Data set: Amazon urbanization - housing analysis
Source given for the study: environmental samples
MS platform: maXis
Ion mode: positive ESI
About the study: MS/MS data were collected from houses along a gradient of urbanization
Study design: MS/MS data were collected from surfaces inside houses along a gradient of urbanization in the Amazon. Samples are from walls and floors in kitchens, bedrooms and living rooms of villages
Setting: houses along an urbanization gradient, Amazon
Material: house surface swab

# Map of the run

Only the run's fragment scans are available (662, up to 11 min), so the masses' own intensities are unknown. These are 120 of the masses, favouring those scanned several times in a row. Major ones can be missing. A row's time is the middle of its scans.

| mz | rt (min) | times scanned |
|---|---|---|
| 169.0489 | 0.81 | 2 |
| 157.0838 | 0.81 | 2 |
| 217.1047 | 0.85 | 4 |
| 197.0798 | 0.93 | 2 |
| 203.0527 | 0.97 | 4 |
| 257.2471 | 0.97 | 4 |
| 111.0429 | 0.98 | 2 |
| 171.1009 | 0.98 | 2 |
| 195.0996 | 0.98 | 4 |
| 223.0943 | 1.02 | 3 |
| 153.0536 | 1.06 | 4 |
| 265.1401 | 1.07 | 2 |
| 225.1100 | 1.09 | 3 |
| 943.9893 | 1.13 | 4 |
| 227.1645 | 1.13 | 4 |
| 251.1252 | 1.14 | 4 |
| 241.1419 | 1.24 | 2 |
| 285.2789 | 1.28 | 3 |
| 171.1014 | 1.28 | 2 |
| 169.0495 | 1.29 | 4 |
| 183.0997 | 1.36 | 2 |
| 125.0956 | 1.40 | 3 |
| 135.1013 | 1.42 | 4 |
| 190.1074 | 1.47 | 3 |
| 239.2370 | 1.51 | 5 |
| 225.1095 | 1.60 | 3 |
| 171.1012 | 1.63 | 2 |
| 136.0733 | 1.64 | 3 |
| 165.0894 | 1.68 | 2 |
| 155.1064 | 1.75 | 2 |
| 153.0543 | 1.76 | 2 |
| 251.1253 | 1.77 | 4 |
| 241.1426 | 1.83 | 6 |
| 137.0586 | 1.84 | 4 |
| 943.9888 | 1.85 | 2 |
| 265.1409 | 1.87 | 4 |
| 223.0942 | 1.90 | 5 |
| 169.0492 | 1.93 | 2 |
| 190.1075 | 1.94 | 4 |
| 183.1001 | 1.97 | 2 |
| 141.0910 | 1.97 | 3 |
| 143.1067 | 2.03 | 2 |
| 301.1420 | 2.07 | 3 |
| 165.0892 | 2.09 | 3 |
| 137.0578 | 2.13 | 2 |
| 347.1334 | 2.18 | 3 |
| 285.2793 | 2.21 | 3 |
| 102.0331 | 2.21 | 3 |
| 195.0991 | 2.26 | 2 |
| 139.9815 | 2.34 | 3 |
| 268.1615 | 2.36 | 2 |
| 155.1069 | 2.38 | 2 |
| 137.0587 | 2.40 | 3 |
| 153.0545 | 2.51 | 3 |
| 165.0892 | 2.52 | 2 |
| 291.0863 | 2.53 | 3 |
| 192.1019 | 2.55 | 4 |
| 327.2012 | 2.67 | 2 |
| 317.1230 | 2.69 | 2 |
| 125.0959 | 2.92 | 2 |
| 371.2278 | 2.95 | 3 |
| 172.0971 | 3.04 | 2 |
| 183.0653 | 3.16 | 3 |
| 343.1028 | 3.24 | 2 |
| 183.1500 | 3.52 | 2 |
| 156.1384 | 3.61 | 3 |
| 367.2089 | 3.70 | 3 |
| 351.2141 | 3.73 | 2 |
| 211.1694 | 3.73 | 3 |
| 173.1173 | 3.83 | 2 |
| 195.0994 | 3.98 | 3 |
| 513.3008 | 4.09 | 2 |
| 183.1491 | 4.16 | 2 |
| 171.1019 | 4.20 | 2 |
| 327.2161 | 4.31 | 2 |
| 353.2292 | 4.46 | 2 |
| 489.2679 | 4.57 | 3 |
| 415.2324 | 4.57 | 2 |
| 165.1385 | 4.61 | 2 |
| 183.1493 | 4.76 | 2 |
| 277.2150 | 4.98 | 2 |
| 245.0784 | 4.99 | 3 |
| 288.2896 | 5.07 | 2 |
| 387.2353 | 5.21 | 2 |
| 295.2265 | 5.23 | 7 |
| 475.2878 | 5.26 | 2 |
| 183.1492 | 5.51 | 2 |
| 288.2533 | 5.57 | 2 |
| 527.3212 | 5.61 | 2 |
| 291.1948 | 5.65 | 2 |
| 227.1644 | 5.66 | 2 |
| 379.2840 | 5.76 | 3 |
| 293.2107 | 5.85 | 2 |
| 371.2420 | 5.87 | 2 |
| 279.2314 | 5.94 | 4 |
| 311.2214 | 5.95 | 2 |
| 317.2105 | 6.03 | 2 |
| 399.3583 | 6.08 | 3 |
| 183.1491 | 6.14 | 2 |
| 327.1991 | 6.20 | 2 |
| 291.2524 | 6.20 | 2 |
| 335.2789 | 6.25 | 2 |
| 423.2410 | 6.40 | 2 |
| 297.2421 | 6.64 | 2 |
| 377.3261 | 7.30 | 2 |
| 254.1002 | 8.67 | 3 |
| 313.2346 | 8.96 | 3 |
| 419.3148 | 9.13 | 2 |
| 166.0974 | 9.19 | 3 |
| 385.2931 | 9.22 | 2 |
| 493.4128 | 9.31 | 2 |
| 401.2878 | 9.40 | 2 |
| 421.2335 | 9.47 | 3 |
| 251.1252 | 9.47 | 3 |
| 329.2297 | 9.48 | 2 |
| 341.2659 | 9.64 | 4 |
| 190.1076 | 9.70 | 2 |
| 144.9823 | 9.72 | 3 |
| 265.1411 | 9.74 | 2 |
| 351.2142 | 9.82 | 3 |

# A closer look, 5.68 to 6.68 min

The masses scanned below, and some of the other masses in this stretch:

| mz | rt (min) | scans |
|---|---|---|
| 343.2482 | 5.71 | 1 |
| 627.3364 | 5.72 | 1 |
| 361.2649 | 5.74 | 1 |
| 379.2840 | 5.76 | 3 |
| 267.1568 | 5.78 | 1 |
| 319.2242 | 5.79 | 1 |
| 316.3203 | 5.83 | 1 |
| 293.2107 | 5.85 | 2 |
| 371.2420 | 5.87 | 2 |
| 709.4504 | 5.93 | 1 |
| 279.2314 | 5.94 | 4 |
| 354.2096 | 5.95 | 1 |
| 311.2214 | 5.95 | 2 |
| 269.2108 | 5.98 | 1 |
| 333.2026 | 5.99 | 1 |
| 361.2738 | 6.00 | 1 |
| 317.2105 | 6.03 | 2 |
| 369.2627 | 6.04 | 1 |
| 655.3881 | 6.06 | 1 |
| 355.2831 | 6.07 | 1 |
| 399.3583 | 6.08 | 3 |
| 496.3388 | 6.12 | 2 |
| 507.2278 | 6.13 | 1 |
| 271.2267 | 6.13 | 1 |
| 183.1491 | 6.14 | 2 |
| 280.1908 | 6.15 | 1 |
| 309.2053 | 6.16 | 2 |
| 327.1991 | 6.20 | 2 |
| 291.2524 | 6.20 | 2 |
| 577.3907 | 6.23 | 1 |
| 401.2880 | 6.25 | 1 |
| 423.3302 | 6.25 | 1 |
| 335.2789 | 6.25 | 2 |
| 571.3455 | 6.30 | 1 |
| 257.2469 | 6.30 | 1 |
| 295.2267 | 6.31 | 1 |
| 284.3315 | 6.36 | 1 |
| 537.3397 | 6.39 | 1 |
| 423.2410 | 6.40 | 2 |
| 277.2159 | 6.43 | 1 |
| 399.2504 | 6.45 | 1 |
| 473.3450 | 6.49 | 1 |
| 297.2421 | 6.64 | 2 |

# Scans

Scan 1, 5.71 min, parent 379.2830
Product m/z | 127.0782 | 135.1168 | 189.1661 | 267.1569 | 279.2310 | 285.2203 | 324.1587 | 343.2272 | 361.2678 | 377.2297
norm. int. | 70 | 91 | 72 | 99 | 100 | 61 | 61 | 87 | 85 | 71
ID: Tentative composition C23H39O4+. Some main peaks are unassigned, so the spectrum may be mixed.

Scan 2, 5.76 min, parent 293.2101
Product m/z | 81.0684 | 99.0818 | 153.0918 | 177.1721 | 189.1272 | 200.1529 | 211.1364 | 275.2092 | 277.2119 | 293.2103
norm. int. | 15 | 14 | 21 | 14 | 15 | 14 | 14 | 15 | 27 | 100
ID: Tentative composition C18H29O3+. A better scan would help confirm this. Some main peaks are unassigned, so the spectrum may be mixed.

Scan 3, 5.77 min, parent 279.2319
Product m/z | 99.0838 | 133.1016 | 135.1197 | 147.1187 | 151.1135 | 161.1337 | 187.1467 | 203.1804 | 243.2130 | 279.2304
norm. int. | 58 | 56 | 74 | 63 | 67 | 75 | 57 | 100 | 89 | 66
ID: Composition C18H31O2+; not identified further.

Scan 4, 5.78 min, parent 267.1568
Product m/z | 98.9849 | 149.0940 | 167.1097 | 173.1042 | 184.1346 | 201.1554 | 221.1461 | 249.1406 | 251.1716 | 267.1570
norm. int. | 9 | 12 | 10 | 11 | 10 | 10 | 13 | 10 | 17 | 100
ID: Tentative composition C15H23O4+. A better scan would help confirm this.

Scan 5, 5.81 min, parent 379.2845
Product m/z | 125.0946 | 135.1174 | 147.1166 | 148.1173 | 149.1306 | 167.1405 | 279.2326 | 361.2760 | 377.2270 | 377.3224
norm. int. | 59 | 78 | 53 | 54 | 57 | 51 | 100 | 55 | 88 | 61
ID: Tentative composition C23H39O4+. Some main peaks are unassigned, so the spectrum may be mixed.

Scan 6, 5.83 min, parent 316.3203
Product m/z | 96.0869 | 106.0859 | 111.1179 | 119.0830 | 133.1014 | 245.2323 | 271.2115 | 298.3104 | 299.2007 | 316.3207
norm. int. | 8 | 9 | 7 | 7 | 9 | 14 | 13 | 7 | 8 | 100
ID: Tentative composition C19H42NO2+.

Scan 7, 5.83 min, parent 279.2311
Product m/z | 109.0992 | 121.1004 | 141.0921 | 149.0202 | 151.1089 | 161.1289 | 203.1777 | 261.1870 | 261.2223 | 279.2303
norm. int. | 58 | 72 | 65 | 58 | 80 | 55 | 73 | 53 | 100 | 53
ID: Composition C18H31O2+; not identified further. Some main peaks are unassigned, so the spectrum may be mixed.

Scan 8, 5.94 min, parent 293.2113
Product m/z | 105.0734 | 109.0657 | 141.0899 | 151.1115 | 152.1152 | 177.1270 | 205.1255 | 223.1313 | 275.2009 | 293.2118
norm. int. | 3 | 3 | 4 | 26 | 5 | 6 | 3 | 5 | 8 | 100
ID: Tentative composition C18H29O3+. Estimated probability 0.80.
Structure candidates for C18H28O3 [M+H]+, most likely first:
Mueggelone, CCC=CCC1OC1C=CC1CCCCCCCC(=O)O1: 8%
12,13(S)-EOTrE, CCC=CCC1OC1=CC=CCCCCCCCC(=O)O: 7%
none of these: 85%
Peaks:
m/z 109.0657 C7H9O+ (loss of C11H20O2)
m/z 141.0899 C8H13O2+ (loss of C10H16O)
m/z 151.1115 C10H15O+ (loss of C8H14O2)
m/z 177.1270 C12H17O+ (loss of C6H12O2)
m/z 223.1313 C13H19O3+ (loss of C5H10)
m/z 275.2009 C18H27O2+ (loss of H2O)
m/z 293.2118 C18H29O3+ precursor

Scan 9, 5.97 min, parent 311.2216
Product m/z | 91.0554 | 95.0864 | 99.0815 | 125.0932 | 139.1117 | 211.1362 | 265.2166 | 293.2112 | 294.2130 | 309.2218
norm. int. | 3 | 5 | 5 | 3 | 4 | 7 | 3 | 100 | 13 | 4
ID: Tentatively the lipid FA 18:3;O2 (C18H30O4, [M+H]+). Estimated probability 0.52.
Peaks:
m/z 95.0864 C7H11+
m/z 99.0815 C6H11O+
m/z 139.1117 C9H15O+ (loss of C9H16O3)
m/z 293.2112 C18H29O3+ (loss of H2O)

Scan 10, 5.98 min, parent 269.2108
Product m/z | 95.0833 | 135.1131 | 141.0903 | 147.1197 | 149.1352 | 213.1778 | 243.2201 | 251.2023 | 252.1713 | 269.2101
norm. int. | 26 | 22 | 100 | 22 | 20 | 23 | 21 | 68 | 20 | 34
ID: Tentative composition C16H29O3+. Some main peaks are unassigned, so the spectrum may be mixed.

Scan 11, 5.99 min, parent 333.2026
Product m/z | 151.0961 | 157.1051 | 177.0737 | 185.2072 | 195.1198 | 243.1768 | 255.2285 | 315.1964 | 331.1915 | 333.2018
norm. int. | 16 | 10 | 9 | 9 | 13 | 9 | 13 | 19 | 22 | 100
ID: Comes out with scan 9, and the two masses fit one molecule, C18H30O4, as [M+H]+ there and [M+Na]+ here. So this ion is probably C18H30NaO4+.

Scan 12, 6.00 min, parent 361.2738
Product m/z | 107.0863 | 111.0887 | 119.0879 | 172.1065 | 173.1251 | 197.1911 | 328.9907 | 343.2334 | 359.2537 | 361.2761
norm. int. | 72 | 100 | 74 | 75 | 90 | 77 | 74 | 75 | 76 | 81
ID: Tentative composition C23H37O3+. Some main peaks are unassigned, so the spectrum may be mixed.

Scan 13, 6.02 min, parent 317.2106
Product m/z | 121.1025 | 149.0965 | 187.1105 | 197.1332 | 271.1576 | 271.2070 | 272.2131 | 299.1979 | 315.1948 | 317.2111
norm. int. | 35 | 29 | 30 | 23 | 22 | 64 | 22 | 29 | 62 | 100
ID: Composition C20H29O3+; not identified further.

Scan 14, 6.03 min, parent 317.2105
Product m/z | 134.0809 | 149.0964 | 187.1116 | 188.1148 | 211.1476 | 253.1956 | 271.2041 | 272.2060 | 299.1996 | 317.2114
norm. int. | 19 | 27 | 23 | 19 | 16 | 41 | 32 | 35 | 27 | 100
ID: Composition C20H29O3+; not identified further.

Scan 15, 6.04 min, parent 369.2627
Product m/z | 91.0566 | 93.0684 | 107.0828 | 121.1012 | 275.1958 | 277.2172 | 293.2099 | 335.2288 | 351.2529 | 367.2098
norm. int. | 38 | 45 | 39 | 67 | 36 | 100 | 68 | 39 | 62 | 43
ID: Tentative composition C21H37O5+.

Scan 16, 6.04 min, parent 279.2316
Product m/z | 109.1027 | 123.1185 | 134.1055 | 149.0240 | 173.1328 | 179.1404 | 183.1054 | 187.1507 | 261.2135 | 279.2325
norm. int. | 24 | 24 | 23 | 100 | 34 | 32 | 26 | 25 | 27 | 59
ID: Tentative composition C18H31O2+. A better scan would help confirm this. Some main peaks are unassigned, so the spectrum may be mixed.

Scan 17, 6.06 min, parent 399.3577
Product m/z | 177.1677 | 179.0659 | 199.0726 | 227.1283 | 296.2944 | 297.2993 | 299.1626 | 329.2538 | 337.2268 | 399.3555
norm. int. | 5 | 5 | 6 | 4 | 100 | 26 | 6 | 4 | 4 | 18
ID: Ion C23H47N2O3+, likely [M+H]+ of C23H46N2O3; structure open. Estimated probability 0.90.
Structure candidates for C23H46N2O3 [M+H]+, most likely first:
pendecamaine, CCCCCCCCCCCCCCCC(=O)NCCC[N+](C)(C)CC(=O)[O-]: 50%
none of these: 50%
Peaks:
m/z 296.2944 C19H38NO+ (loss of C4H9NO2)
m/z 399.3555 C23H47N2O3+ precursor

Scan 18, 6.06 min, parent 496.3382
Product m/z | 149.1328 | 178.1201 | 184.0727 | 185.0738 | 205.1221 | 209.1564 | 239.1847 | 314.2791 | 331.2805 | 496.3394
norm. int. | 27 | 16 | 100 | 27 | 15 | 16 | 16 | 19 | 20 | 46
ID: Composition C24H51NO7P+; not identified further. A better scan would help confirm this.

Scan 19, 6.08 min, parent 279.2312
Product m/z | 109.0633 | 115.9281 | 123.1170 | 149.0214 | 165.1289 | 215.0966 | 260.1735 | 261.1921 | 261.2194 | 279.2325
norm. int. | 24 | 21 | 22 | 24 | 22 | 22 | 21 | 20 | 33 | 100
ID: Tentative composition C18H31O2+. Some main peaks are unassigned, so the spectrum may be mixed.

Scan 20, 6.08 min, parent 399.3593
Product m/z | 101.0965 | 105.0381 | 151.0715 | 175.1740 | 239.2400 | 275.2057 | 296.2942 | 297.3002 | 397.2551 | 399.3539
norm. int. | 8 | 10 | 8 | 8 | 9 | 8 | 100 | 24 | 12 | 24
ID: Tentative composition C23H47N2O3+. Estimated probability 0.65.
Structure candidates for C23H46N2O3 [M+H]+, most likely first:
pendecamaine, CCCCCCCCCCCCCCCC(=O)NCCC[N+](C)(C)CC(=O)[O-]: 50%
none of these: 50%
Peaks:
m/z 101.0965 C6H13O+
m/z 296.2942 C19H38NO+ (loss of C4H9NO2)
m/z 399.3539 C23H47N2O3+ precursor

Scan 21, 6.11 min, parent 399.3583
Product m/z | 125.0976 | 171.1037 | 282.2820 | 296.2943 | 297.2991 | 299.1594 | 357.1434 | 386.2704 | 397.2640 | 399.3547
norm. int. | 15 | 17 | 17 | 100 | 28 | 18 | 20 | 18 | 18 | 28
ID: Tentative composition C23H47N2O3+.

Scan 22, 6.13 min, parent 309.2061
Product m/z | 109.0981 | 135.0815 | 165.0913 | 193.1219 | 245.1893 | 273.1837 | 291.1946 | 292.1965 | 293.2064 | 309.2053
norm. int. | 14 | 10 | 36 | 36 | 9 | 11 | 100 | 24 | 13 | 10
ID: Tentatively the lipid FA 18:4;O2 (C18H28O4, [M+H]+). Estimated probability 0.56.
Peaks:
m/z 135.0815 C9H11O+ (loss of C9H18O3)
m/z 165.0913 C10H13O2+ (loss of C8H16O2)
m/z 193.1219 C12H17O2+ (loss of C6H12O2)
m/z 245.1893 C17H25O+ (loss of CH2O2 + H2O)
m/z 273.1837 C18H25O2+ (loss of 2 H2O)
m/z 291.1946 C18H27O3+ (loss of H2O)
m/z 309.2053 C18H29O4+ precursor

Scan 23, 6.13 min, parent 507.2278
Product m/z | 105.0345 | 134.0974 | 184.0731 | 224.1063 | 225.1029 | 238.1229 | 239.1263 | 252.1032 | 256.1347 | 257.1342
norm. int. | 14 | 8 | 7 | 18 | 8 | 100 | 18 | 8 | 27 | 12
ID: [M+H]+ of C32H30N2O4, probably Asperphenamate, O=C(NC(COC(=O)C(Cc1ccccc1)NC(=O)c1ccccc1)Cc1ccccc1)c1ccccc1. Estimated probability 0.89. Likely class: Carboxylic acids and derivatives.
Structure candidates for C32H30N2O4 [M+H]+, most likely first:
Asperphenamate, O=C(NC(COC(=O)C(Cc1ccccc1)NC(=O)c1ccccc1)Cc1ccccc1)c1ccccc1: 89%
none of these: 11%
Peaks:
m/z 105.0345 C7H5O+ benzoyl
m/z 134.0974 C9H12N+
m/z 224.1063 C15H14NO+ (*C(Cc1ccccc1)NC(=O)c1ccccc1)
m/z 225.1029 C14H13N2O+
m/z 238.1229 C16H16NO+ (*CC(Cc1ccccc1)NC(=O)c1ccccc1)
m/z 252.1032 C16H14NO2+
m/z 256.1347 C16H18NO2+
m/z 257.1342 C20H17+

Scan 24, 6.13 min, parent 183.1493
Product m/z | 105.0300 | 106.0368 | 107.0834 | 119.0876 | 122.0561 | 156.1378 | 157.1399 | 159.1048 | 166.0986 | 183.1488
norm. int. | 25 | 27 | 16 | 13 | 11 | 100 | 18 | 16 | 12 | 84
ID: Tentative composition C10H19N2O+. This spectrum alone may not be enough to confirm it.

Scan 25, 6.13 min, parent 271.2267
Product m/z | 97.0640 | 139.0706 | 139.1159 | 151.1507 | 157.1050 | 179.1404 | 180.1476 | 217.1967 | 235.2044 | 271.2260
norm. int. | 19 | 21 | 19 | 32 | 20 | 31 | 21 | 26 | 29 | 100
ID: Tentative composition C16H31O3+. A better scan would help confirm this. Some main peaks are unassigned, so the spectrum may be mixed.

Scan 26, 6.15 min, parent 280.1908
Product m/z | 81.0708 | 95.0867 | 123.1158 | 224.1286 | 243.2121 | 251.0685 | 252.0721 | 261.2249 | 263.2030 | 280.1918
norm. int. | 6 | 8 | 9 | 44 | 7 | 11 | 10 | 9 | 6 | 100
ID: Tentative composition C16H26NO3+. Estimated probability 0.52.
Peaks:
m/z 81.0708 C6H9+ (loss of C10H17NO3)
m/z 95.0867 C7H11+ (loss of C9H15NO3)
m/z 123.1158 C9H15+ (loss of C7H11NO3)
m/z 224.1286 C12H18NO3+ (loss of C4H8)
m/z 280.1918 C16H26NO3+ precursor

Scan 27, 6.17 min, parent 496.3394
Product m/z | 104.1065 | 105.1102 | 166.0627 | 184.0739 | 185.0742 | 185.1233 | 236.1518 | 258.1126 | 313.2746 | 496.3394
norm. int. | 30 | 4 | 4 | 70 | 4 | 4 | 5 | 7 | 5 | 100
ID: Composition C24H51NO7P+; not identified further. Estimated probability 1.00. Likely class: Glycerophospholipids.
Peaks:
m/z 104.1065 C5H14NO+
m/z 166.0627 C5H13NO3P+
m/z 184.0739 C5H15NO4P+
m/z 313.2746 C19H37O3+ (loss of C5H14NO4P)
m/z 496.3394 C24H51NO7P+ precursor

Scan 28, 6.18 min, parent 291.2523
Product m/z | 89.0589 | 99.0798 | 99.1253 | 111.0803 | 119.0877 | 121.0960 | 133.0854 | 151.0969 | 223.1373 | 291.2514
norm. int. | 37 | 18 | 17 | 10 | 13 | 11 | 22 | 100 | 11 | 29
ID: Tentative composition C16H35O4+. Estimated probability 0.81.
Peaks:
m/z 99.0798 C6H11O+
m/z 111.0803 C7H11O+
m/z 151.0969 C6H15O4+ (loss of C10H20)
m/z 291.2514 C16H35O4+ precursor

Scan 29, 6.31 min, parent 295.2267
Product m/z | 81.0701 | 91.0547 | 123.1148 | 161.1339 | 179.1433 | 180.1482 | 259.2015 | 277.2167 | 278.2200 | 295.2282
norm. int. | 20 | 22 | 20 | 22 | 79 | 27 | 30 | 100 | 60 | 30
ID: Composition C18H31O3+; not identified further.

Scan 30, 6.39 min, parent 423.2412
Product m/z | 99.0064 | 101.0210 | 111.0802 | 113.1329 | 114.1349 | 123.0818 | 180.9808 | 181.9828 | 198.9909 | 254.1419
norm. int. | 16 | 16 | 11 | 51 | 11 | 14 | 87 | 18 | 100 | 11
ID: [M+H]+ of C20H38O7S; best candidate, uncertain: Docusate, CCCCC(CC)COC(=O)CC(C(=O)OCC(CC)CCCC)S(=O)(=O)O. Estimated probability 0.56. Likely class: Fatty Acyls.
Structure candidates for C20H38O7S [M+H]+, most likely first:
Docusate, CCCCC(CC)COC(=O)CC(C(=O)OCC(CC)CCCC)S(=O)(=O)O: 56%
1,4-dioctoxy-1,4-dioxobutane-2-sulfonic acid, CCCCCCCCOC(=O)CC(C(=O)OCCCCCCCC)S(=O)(=O)O: 9%
none of these: 35%
Peaks:
m/z 99.0064 C4H3O3+
m/z 111.0802 C7H11O+
m/z 113.1329 C8H17+
m/z 180.9808 C4H5O6S+
m/z 198.9909 C4H7O7S+

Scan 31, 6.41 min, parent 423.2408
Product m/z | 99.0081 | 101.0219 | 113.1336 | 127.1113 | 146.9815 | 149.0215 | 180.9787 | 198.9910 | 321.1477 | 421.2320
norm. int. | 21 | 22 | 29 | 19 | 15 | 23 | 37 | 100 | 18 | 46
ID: [M+H]+ of C20H38O7S; best candidate, uncertain: Docusate, CCCCC(CC)COC(=O)CC(C(=O)OCC(CC)CCCC)S(=O)(=O)O. Estimated probability 0.56. Likely class: Fatty Acyls.
Structure candidates for C20H38O7S [M+H]+, most likely first:
Docusate, CCCCC(CC)COC(=O)CC(C(=O)OCC(CC)CCCC)S(=O)(=O)O: 56%
1,4-dioctoxy-1,4-dioxobutane-2-sulfonic acid, CCCCCCCCOC(=O)CC(C(=O)OCCCCCCCC)S(=O)(=O)O: 6%
none of these: 38%
Peaks:
m/z 99.0081 C4H3O3+
m/z 113.1336 C8H17+
m/z 127.1113 C8H15O+
m/z 180.9787 C4H5O6S+
m/z 198.9910 C4H7O7S+

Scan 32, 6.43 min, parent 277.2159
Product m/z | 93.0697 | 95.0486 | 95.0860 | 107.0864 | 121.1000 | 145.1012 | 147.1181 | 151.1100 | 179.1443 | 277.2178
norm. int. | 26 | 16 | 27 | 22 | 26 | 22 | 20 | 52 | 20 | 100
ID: Tentative composition C18H29O2+.

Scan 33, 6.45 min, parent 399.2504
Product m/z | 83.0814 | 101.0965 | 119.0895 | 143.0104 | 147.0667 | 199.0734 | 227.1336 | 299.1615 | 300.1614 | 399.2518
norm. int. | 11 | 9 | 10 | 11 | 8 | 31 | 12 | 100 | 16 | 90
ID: [M+H]+ of C18H39O7P; a weak lead is Tri(butoxyethyl)phosphate, CCCCOCCOP(=O)(OCCOCCCC)OCCOCCCC or something close to it. Estimated probability 0.65. Likely class: Organic phosphoric acids and derivatives.
Structure candidates for C18H39O7P [M+H]+, most likely first:
Tri(butoxyethyl)phosphate, CCCCOCCOP(=O)(OCCOCCCC)OCCOCCCC: 63%
tris[1-(2-methylpropoxy)ethyl] phosphate, CC(C)COC(C)OP(=O)(OC(C)OCC(C)C)OC(C)OCC(C)C: 10%
none of these: 27%
Peaks:
m/z 101.0965 C6H13O+
m/z 143.0104 C2H8O5P+
m/z 199.0734 C6H16O5P+
m/z 299.1615 C12H28O6P+ (loss of C6H12O)
m/z 399.2518 C18H40O7P+ precursor

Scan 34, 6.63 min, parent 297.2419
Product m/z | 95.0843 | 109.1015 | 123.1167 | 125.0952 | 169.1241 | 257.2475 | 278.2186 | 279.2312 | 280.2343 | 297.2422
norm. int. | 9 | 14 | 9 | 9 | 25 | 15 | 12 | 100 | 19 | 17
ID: Composition C18H33O3+; not identified further. Estimated probability 0.98.
Peaks:
m/z 95.0843 C7H11+
m/z 109.1015 C8H13+ (loss of C10H20O3)
m/z 123.1167 C9H15+ (loss of C9H18O3)
m/z 125.0952 C8H13O+ (loss of C10H20O2)
m/z 279.2312 C18H31O2+ (loss of H2O)
m/z 297.2422 C18H33O3+ precursor

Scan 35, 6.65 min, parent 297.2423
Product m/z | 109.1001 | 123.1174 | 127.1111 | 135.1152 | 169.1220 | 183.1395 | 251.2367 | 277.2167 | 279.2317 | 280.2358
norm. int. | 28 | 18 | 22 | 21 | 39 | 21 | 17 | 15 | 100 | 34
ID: Composition C18H33O3+; not identified further. Estimated probability 0.96.
Peaks:
m/z 109.1001 C8H13+ (loss of C10H20O3)
m/z 123.1174 C9H15+ (loss of C9H18O3)
m/z 127.1111 C8H15O+ (loss of C10H18O2)
m/z 169.1220 C10H17O2+ (loss of C8H16O)
m/z 251.2367 C17H31O+ (loss of CH2O2)
m/z 279.2317 C18H31O2+ (loss of H2O)

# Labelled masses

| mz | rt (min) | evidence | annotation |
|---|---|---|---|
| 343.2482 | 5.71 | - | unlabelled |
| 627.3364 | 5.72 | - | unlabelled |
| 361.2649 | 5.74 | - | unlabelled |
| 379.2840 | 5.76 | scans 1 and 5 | tentatively C23H39O4+ (the spectrum may be mixed) |
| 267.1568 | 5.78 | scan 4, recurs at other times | tentatively C15H23O4+ (perhaps background, or a peak's tail) |
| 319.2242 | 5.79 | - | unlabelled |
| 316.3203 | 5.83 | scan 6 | tentatively C19H42NO2+ |
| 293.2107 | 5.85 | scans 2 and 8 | tentatively C18H29O3+ (the spectrum may be mixed) |
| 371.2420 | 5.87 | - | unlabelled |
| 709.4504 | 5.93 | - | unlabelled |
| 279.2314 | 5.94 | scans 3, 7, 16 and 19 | probably C18H31O2+ |
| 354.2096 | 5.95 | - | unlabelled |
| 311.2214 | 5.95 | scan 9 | tentatively FA 18:3;O2, C18H30O4 [M+H]+ |
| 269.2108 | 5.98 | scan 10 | tentatively C16H29O3+ (the spectrum may be mixed) |
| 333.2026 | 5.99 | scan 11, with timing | probably [M+Na]+ of the molecule that gives 311.2214 (tentatively FA 18:3;O2) |
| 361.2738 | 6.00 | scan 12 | tentatively C23H37O3+ (the spectrum may be mixed) |
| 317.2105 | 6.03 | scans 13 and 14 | probably C20H29O3+ |
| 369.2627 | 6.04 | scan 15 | tentatively C21H37O5+ |
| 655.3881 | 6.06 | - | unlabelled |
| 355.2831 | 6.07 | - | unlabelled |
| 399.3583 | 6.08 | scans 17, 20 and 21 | probably C23H46N2O3 [M+H]+ |
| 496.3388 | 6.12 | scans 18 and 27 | probably C24H51NO7P+ |
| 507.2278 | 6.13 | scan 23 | likely Asperphenamate, C32H30N2O4 [M+H]+ |
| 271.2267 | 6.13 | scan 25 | tentatively C16H31O3+ (the spectrum may be mixed) |
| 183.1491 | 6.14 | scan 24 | tentatively C10H19N2O+ |
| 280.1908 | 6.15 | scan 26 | tentatively C16H26NO3+ |
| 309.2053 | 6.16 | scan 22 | tentatively FA 18:4;O2, C18H28O4 [M+H]+ |
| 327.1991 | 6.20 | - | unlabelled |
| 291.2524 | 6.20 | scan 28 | tentatively C16H35O4+ |
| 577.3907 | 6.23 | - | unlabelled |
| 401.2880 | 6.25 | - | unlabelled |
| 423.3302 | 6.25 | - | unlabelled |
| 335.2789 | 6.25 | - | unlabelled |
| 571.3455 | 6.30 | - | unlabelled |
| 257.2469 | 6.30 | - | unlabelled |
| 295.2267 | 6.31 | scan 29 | probably C18H31O3+ |
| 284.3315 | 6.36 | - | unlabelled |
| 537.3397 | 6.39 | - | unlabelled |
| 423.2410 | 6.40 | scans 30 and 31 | tentatively Docusate, C20H38O7S [M+H]+, usually a lab contaminant |
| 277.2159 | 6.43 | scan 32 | tentatively C18H29O2+ |
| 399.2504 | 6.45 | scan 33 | tentatively Tri(butoxyethyl)phosphate or an isomer, C18H39O7P [M+H]+, usually a lab contaminant |
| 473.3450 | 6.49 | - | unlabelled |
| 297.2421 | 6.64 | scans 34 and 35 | C18H33O3+ |

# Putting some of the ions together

- At 5.95 min, 2 masses probably come from one molecule, tentatively FA 18:3;O2 (C18H30O4): 311.2214 [M+H]+ and 333.2026 [M+Na]+.